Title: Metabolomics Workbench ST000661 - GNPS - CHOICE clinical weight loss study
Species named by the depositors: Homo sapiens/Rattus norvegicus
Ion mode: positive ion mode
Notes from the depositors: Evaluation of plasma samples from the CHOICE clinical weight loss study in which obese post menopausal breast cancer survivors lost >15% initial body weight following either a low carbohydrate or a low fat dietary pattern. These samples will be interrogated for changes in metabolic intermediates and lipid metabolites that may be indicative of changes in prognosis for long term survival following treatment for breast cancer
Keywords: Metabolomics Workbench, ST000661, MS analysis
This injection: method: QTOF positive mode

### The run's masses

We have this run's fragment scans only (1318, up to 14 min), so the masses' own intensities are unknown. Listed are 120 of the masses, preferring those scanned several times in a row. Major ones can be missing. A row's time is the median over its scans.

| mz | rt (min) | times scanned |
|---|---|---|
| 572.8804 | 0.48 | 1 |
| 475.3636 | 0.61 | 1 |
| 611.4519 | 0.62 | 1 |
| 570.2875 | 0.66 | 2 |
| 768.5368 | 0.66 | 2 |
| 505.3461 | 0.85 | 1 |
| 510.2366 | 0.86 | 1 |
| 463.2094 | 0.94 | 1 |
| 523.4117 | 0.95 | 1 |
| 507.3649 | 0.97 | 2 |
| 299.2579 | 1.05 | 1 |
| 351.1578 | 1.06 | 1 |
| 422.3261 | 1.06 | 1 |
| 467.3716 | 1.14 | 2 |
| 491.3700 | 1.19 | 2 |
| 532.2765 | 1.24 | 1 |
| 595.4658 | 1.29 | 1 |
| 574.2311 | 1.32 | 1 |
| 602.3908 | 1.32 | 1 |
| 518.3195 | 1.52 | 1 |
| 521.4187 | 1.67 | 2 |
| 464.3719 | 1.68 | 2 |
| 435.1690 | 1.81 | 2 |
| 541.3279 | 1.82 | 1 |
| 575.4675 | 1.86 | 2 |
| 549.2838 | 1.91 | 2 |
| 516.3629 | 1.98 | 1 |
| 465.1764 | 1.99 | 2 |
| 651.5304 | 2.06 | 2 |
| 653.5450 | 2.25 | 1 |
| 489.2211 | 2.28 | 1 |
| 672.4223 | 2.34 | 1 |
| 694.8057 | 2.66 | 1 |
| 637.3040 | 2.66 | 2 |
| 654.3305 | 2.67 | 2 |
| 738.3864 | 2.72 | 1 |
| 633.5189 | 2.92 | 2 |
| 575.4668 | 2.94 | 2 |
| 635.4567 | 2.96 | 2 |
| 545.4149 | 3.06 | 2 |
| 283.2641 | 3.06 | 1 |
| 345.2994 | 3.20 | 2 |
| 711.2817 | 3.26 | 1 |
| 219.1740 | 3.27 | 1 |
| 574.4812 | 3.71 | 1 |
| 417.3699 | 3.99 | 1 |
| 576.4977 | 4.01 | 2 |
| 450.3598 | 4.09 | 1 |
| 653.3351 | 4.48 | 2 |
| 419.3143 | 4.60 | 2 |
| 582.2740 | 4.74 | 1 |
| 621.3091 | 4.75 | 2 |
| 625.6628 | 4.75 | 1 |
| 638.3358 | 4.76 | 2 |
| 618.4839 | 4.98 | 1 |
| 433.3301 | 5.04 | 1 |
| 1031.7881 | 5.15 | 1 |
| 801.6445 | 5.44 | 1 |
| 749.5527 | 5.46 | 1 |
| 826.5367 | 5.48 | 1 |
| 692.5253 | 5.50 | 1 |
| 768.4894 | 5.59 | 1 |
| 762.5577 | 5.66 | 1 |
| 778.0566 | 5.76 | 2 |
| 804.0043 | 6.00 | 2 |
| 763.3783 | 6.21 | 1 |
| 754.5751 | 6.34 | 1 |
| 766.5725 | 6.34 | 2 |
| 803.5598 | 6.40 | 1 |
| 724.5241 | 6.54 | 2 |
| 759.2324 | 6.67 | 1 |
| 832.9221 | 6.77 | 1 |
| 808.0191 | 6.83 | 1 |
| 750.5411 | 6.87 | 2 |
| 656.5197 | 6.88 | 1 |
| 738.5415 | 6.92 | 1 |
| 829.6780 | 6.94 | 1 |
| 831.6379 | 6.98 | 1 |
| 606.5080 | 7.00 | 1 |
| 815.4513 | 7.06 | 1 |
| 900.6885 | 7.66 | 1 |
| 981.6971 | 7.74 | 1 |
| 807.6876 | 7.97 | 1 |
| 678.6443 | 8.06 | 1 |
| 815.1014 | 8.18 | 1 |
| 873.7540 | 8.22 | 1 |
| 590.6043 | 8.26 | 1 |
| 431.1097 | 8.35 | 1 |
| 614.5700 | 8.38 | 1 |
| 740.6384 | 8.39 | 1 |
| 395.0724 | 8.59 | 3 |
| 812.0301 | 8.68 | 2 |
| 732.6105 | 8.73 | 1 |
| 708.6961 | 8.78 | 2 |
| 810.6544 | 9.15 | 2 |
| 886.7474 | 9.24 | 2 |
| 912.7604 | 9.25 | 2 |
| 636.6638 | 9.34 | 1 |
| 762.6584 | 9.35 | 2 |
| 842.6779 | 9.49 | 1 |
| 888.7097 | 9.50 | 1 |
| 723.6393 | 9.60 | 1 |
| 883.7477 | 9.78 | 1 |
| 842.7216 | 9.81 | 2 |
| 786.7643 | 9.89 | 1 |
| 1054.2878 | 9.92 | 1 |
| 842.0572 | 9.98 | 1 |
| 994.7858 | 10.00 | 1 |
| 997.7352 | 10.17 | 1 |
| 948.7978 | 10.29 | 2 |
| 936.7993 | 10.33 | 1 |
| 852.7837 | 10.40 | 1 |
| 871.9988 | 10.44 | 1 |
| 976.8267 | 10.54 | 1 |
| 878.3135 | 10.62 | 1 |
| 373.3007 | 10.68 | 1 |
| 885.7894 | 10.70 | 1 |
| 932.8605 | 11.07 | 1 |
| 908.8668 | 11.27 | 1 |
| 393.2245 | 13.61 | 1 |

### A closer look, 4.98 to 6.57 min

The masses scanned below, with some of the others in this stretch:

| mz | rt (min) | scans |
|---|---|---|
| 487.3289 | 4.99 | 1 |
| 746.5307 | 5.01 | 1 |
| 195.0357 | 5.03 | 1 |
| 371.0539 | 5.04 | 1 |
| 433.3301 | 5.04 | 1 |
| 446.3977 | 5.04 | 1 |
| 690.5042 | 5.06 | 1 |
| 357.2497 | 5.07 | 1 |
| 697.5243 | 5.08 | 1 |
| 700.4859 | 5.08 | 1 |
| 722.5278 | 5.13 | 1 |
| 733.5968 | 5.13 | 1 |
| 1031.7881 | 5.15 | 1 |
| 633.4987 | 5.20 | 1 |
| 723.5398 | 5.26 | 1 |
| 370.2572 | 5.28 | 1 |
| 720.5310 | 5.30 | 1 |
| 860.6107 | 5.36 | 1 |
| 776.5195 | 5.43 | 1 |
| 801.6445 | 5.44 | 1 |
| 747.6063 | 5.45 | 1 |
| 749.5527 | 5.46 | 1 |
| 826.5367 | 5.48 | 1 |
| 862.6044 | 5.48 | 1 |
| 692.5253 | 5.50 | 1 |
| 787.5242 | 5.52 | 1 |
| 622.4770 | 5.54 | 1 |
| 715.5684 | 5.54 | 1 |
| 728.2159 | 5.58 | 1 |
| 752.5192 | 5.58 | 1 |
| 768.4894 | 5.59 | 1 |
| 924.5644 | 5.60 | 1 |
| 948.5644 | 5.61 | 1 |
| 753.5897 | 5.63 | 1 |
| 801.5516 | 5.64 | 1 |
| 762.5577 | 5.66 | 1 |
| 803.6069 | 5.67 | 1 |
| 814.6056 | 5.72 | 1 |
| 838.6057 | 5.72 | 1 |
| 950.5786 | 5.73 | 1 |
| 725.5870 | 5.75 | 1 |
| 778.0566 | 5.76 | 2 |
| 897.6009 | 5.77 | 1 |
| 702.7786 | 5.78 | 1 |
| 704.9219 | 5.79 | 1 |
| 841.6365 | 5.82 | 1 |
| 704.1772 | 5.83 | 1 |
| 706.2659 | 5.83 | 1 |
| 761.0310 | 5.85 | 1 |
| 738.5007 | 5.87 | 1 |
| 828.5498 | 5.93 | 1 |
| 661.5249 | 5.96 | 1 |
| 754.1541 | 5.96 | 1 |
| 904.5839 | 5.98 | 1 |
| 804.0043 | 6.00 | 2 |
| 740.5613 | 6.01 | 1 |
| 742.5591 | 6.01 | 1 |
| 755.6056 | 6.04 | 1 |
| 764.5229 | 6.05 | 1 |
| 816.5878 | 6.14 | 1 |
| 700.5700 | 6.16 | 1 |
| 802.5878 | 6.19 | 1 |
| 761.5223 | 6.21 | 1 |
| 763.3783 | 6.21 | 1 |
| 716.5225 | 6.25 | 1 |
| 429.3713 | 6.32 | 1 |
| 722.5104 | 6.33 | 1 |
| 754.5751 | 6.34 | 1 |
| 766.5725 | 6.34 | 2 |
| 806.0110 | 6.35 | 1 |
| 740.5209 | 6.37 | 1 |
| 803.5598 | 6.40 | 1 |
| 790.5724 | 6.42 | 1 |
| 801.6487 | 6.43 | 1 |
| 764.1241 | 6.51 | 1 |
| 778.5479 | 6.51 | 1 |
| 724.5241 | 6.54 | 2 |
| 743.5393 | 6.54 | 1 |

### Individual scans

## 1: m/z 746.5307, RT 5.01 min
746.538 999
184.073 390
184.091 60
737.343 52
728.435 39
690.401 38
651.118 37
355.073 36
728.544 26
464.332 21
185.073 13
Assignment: Probably PC 32:2;O, C40H76NO9P, as [M+H]+.
Assigned peaks:
m/z 746.538 C40H77NO9P+ precursor
m/z 184.073 C5H15NO4P+

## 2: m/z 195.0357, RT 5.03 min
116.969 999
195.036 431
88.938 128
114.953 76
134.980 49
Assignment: Likely inorganic or metal-containing ion.

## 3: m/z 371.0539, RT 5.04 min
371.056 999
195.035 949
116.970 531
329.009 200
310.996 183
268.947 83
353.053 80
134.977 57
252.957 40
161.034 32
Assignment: Likely metal adduct ion.

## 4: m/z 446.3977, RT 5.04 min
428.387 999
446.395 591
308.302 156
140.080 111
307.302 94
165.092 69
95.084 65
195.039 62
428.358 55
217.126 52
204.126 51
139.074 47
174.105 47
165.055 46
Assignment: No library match. Tentative formulas, best first: C29H52NO2+, score 0.79. The first would be C29H51NO2 as [M+H]+. Assuming C29H52NO2+: fragments: 428.387 C29H50NO+, 165.092 C10H13O2+.

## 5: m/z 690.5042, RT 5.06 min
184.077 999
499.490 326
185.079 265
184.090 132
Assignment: Ion C37H73NO8P+, likely [M+H]+ of C37H72NO8P; structure open. Likely class: Glycerophospholipids.
Assigned peaks:
m/z 499.490 C35H63O+
m/z 184.077 C12H10NO+

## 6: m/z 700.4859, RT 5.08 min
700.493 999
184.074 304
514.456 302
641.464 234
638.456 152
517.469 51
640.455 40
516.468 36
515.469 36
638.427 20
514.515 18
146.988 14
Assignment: Tentative composition C36H72NNaO8P+. Likely class: Glycerophospholipids. A better scan would help confirm this.
Assigned peaks:
m/z 700.493 C36H72NNaO8P+ precursor
m/z 515.469 C31H63O5+ (loss of C5H9NNaO3P)

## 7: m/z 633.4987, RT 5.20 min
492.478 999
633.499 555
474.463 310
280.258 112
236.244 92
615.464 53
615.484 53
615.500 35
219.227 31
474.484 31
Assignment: Probably PE-Cer 32:1;O2, C34H69N2O6P, as [M+H]+.
Assigned peaks:
m/z 633.499 C34H70N2O6P+ precursor
m/z 615.484 C34H68N2O5P+ (loss of H2O)
m/z 492.478 C32H62NO2+ (loss of C2H8NO4P)

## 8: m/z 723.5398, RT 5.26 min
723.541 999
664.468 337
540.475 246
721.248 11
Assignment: Tentatively the lipid SM 34:2;O2 (C39H77N2O6P, [M+Na]+).
Assigned peaks:
m/z 723.541 C39H77N2NaO6P+ precursor
m/z 664.468 C36H68NNaO6P+ (loss of C3H9N)
m/z 540.475 C34H63NNaO2+ (loss of C5H14NO4P)

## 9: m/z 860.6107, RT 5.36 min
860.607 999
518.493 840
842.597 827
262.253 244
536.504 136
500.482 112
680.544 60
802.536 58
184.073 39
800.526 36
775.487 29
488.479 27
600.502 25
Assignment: Tentatively the lipid Hex2Cer 34:2;O2 (C46H85NO13, [M+H]+).
Assigned peaks:
m/z 860.607 C46H86NO13+ precursor
m/z 842.597 C46H84NO12+ (loss of H2O)
m/z 802.536 C42H76NO13+ (loss of C4H10)
m/z 536.504 C34H66NO3+
m/z 518.493 C34H64NO2+
m/z 262.253 C18H32N+

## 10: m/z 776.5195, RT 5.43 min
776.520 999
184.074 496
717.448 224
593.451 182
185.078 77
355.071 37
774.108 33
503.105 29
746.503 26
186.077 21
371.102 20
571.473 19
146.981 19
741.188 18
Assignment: Ion formula C42H76NNaO8P+; adduct and structure open. Likely class: Glycerophospholipids.
Assigned peaks:
m/z 776.520 C42H76NNaO8P+ precursor
m/z 717.448 C39H67NaO8P+ (loss of C3H9N)

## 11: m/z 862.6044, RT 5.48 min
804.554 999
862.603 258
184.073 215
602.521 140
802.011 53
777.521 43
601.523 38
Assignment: Tentative composition C46H86NO13+. What was isolated is the M+2 isotope of that ion.

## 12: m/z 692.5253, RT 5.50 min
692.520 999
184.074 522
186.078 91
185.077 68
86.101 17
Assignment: Ion C37H75NO8P+, likely [M+H]+ of C37H74NO8P; structure open. Likely class: Glycerophospholipids.
Assigned peaks:
m/z 692.520 C37H75NO8P+ precursor
m/z 184.074 C5H15NO4P+

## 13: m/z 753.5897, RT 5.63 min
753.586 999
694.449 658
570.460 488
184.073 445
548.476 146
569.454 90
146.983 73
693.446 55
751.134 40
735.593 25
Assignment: Tentative composition C43H82N2O6P+.

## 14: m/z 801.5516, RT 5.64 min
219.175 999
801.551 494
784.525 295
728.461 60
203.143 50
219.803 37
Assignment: Tentatively Irganox 3114, CC(C)(C)c1cc(Cn2c(=O)n(Cc3cc(C(C)(C)C)c(O)c(C(C)(C)C)c3)c(=O)n(Cc3cc(C(C)(C)C)c(O)c(C(C)(C)C)c3)c2=O)cc(C(C)(C)C)c1O (C48H69N3O6, [M+NH4]+). Likely class: Benzene and substituted derivatives.
Assigned peaks:
m/z 801.551 C48H73N4O6+ precursor
m/z 784.525 C48H70N3O6+ (loss of NH3)
m/z 728.461 C44H62N3O6+ (loss of C4H11N)
m/z 219.175 C15H23O+
m/z 203.143 C14H19O+
Possible structures for C48H69N3O6 [M+NH4]+ (probability):
Irganox 3114, CC(C)(C)c1cc(Cn2c(=O)n(Cc3cc(C(C)(C)C)c(O)c(C(C)(C)C)c3)c(=O)n(Cc3cc(C(C)(C)C)c(O)c(C(C)(C)C)c3)c2=O)cc(C(C)(C)C)c1O: 0.66
other: 0.34

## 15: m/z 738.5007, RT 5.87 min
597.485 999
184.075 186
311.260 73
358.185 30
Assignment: Ion formula C41H73NO8P+; adduct and structure open.

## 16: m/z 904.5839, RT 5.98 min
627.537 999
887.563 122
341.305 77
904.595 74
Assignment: Level 3: PI 38:4 | C47H83O13P | [M+NH4]+.
Assigned peaks:
m/z 904.595 C47H87NO13P+ precursor
m/z 887.563 C47H84O13P+ (loss of NH3)
m/z 627.537 C41H71O4+
m/z 341.305 C21H41O3+

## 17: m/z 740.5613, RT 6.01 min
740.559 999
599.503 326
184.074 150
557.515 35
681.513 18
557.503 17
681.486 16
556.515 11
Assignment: Tentative composition C42H79NO7P+. A better scan would help confirm this.
Assigned peaks:
m/z 740.559 C42H79NO7P+ precursor
m/z 681.486 C39H70O7P+ (loss of C3H9N)
m/z 599.503 C39H67O4+
m/z 184.074 C5H15NO4P+

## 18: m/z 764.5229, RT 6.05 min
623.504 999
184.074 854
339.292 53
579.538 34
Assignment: Ion formula C43H75NO8P+; adduct and structure open. Likely class: Glycerophospholipids. A better scan would help confirm this.
Assigned peaks:
m/z 623.504 C41H67O4+ (loss of C2H8NO4P)
m/z 184.074 C5H15NO4P+

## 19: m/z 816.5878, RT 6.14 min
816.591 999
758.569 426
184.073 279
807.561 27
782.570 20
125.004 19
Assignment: Level 3: PC O-40:8 | C48H82NO7P | [M+H]+.
Assigned peaks:
m/z 816.591 C48H83NO7P+ precursor
m/z 184.073 C5H15NO4P+

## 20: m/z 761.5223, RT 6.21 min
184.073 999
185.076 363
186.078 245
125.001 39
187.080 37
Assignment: Probably SM 38:8;O3, C43H73N2O7P, as [M+H]+.
Assigned peaks:
m/z 184.073 C5H15NO4P+

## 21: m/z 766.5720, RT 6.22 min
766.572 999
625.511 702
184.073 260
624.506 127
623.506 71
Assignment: Tentative composition C44H81NO7P+.
Assigned peaks:
m/z 766.572 C44H81NO7P+ precursor
m/z 623.506 C41H67O4+

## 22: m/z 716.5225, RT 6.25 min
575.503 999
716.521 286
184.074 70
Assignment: Ion formula C39H75NO8P+; adduct and structure open. Likely class: Glycerophospholipids.
Assigned peaks:
m/z 716.521 C39H75NO8P+ precursor
m/z 575.503 C37H67O4+ (loss of C2H8NO4P)
m/z 184.074 C5H15NO4P+

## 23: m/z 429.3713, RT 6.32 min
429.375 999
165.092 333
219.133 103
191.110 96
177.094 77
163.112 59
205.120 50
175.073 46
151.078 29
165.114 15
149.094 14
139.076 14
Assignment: Ion formula C29H49O2+; adduct and structure open.
Assigned peaks:
m/z 429.375 C29H49O2+ precursor
m/z 165.092 C10H13O2+
m/z 163.112 C11H15O+
m/z 139.076 C8H11O2+

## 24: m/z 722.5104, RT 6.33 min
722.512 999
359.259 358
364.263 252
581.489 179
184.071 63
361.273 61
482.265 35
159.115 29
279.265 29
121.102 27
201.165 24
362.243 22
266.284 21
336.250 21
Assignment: Ion formula C41H73NO7P+; adduct and structure open.
Assigned peaks:
m/z 722.512 C41H73NO7P+ precursor
m/z 361.273 C23H37O3+
m/z 359.259 C23H35O3+
m/z 266.284 C18H36N+
m/z 201.165 C15H21+
m/z 121.102 C9H13+

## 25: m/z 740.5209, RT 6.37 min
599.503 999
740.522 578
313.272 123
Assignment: Ion formula C41H75NO8P+; adduct and structure open. Likely class: Glycerophospholipids.
Assigned peaks:
m/z 740.522 C41H75NO8P+ precursor
m/z 599.503 C39H67O4+ (loss of C2H8NO4P)

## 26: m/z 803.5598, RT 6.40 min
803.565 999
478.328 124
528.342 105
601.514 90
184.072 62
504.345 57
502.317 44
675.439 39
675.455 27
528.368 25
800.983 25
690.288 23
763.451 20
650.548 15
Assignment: Tentatively the lipid PS 37:2 (C43H80NO10P, [M+H]+). What was isolated is the M+1 isotope of that ion.

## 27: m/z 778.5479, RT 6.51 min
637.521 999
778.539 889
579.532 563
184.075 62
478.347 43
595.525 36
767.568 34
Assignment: Tentative composition C41H79NO10P+. What was isolated is the M+2 isotope of that ion.

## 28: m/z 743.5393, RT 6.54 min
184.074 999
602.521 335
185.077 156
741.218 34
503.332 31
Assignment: Ion formula C41H77NO8P+; adduct and structure open. Likely class: Glycerophospholipids. What was isolated is the M+1 isotope of that ion.

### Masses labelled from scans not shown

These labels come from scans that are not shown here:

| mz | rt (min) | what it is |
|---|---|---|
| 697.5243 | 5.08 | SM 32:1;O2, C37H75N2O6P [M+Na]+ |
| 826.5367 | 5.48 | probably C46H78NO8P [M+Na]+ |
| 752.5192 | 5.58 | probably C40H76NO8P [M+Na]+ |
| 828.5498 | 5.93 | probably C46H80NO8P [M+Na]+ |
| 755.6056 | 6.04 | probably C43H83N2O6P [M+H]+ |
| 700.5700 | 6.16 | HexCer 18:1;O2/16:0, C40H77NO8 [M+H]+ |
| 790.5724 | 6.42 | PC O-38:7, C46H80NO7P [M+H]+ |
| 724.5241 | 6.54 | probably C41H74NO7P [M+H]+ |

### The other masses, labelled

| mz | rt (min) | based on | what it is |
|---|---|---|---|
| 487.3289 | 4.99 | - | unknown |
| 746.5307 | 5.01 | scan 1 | likely PC 32:2;O, C40H76NO9P [M+H]+ |
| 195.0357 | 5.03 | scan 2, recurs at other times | probably an inorganic or metal-containing ion (perhaps background, or a peak's tail) |
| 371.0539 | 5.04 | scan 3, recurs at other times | probably a metal adduct ion (perhaps background, or a peak's tail) |
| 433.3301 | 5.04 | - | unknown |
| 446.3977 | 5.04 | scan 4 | unknown |
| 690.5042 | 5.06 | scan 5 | probably C37H72NO8P [M+H]+ |
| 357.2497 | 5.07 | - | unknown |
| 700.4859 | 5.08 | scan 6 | tentatively C36H72NNaO8P+ |
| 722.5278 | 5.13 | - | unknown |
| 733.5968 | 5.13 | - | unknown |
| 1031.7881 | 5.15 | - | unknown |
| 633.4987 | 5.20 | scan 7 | likely PE-Cer 32:1;O2, C34H69N2O6P [M+H]+ |
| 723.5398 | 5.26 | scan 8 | tentatively SM 34:2;O2, C39H77N2O6P [M+Na]+ |
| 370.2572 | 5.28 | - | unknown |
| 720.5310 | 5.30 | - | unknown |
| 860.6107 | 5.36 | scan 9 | tentatively Hex2Cer 34:2;O2, C46H85NO13 [M+H]+ |
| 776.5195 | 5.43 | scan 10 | C42H76NNaO8P+ |
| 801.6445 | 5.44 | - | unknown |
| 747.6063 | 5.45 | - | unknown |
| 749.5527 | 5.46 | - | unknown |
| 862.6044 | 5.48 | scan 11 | perhaps an isotope peak of C46H86NO13+ |
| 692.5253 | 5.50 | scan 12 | probably C37H74NO8P [M+H]+ |
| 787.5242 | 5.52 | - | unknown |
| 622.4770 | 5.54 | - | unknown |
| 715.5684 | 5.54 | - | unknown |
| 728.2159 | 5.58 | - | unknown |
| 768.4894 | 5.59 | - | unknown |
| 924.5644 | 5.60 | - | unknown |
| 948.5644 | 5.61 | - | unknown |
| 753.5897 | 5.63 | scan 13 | tentatively C43H82N2O6P+ |
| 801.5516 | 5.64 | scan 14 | tentatively Irganox 3114, C48H69N3O6 [M+NH4]+, usually a lab contaminant |
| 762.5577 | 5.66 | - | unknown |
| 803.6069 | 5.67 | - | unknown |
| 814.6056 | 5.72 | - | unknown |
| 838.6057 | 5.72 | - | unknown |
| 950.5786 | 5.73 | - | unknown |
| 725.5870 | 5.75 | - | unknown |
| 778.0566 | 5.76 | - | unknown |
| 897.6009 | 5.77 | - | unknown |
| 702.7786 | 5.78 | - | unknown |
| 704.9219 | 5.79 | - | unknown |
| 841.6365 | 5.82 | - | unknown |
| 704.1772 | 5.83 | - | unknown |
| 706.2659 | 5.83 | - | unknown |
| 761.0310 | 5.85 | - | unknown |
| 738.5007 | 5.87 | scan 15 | probably C41H73NO8P+ |
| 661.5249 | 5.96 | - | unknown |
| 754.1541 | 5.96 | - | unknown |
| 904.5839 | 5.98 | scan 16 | PI 38:4, C47H83O13P [M+NH4]+ |
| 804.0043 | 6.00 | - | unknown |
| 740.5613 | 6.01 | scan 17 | tentatively C42H79NO7P+ |
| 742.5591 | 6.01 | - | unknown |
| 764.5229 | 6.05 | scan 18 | probably C43H75NO8P+ |
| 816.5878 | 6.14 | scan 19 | PC O-40:8, C48H82NO7P [M+H]+ |
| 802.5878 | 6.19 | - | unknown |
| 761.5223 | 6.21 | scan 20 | likely SM 38:8;O3, C43H73N2O7P [M+H]+ |
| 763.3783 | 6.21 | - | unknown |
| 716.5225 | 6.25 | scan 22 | C39H75NO8P+ |
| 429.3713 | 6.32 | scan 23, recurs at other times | C29H49O2+ (perhaps background, or a peak's tail) |
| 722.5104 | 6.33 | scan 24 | C41H73NO7P+ |
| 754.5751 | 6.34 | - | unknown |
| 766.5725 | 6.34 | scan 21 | tentatively C44H81NO7P+ |
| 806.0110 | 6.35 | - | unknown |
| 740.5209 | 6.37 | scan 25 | C41H75NO8P+ |
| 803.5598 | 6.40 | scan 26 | perhaps an isotope peak of C43H81NO10P+ |
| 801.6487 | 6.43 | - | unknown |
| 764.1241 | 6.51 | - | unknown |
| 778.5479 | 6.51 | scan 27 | perhaps an isotope peak of C41H79NO10P+ |
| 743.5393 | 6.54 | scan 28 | perhaps an isotope peak of C41H77NO8P+ |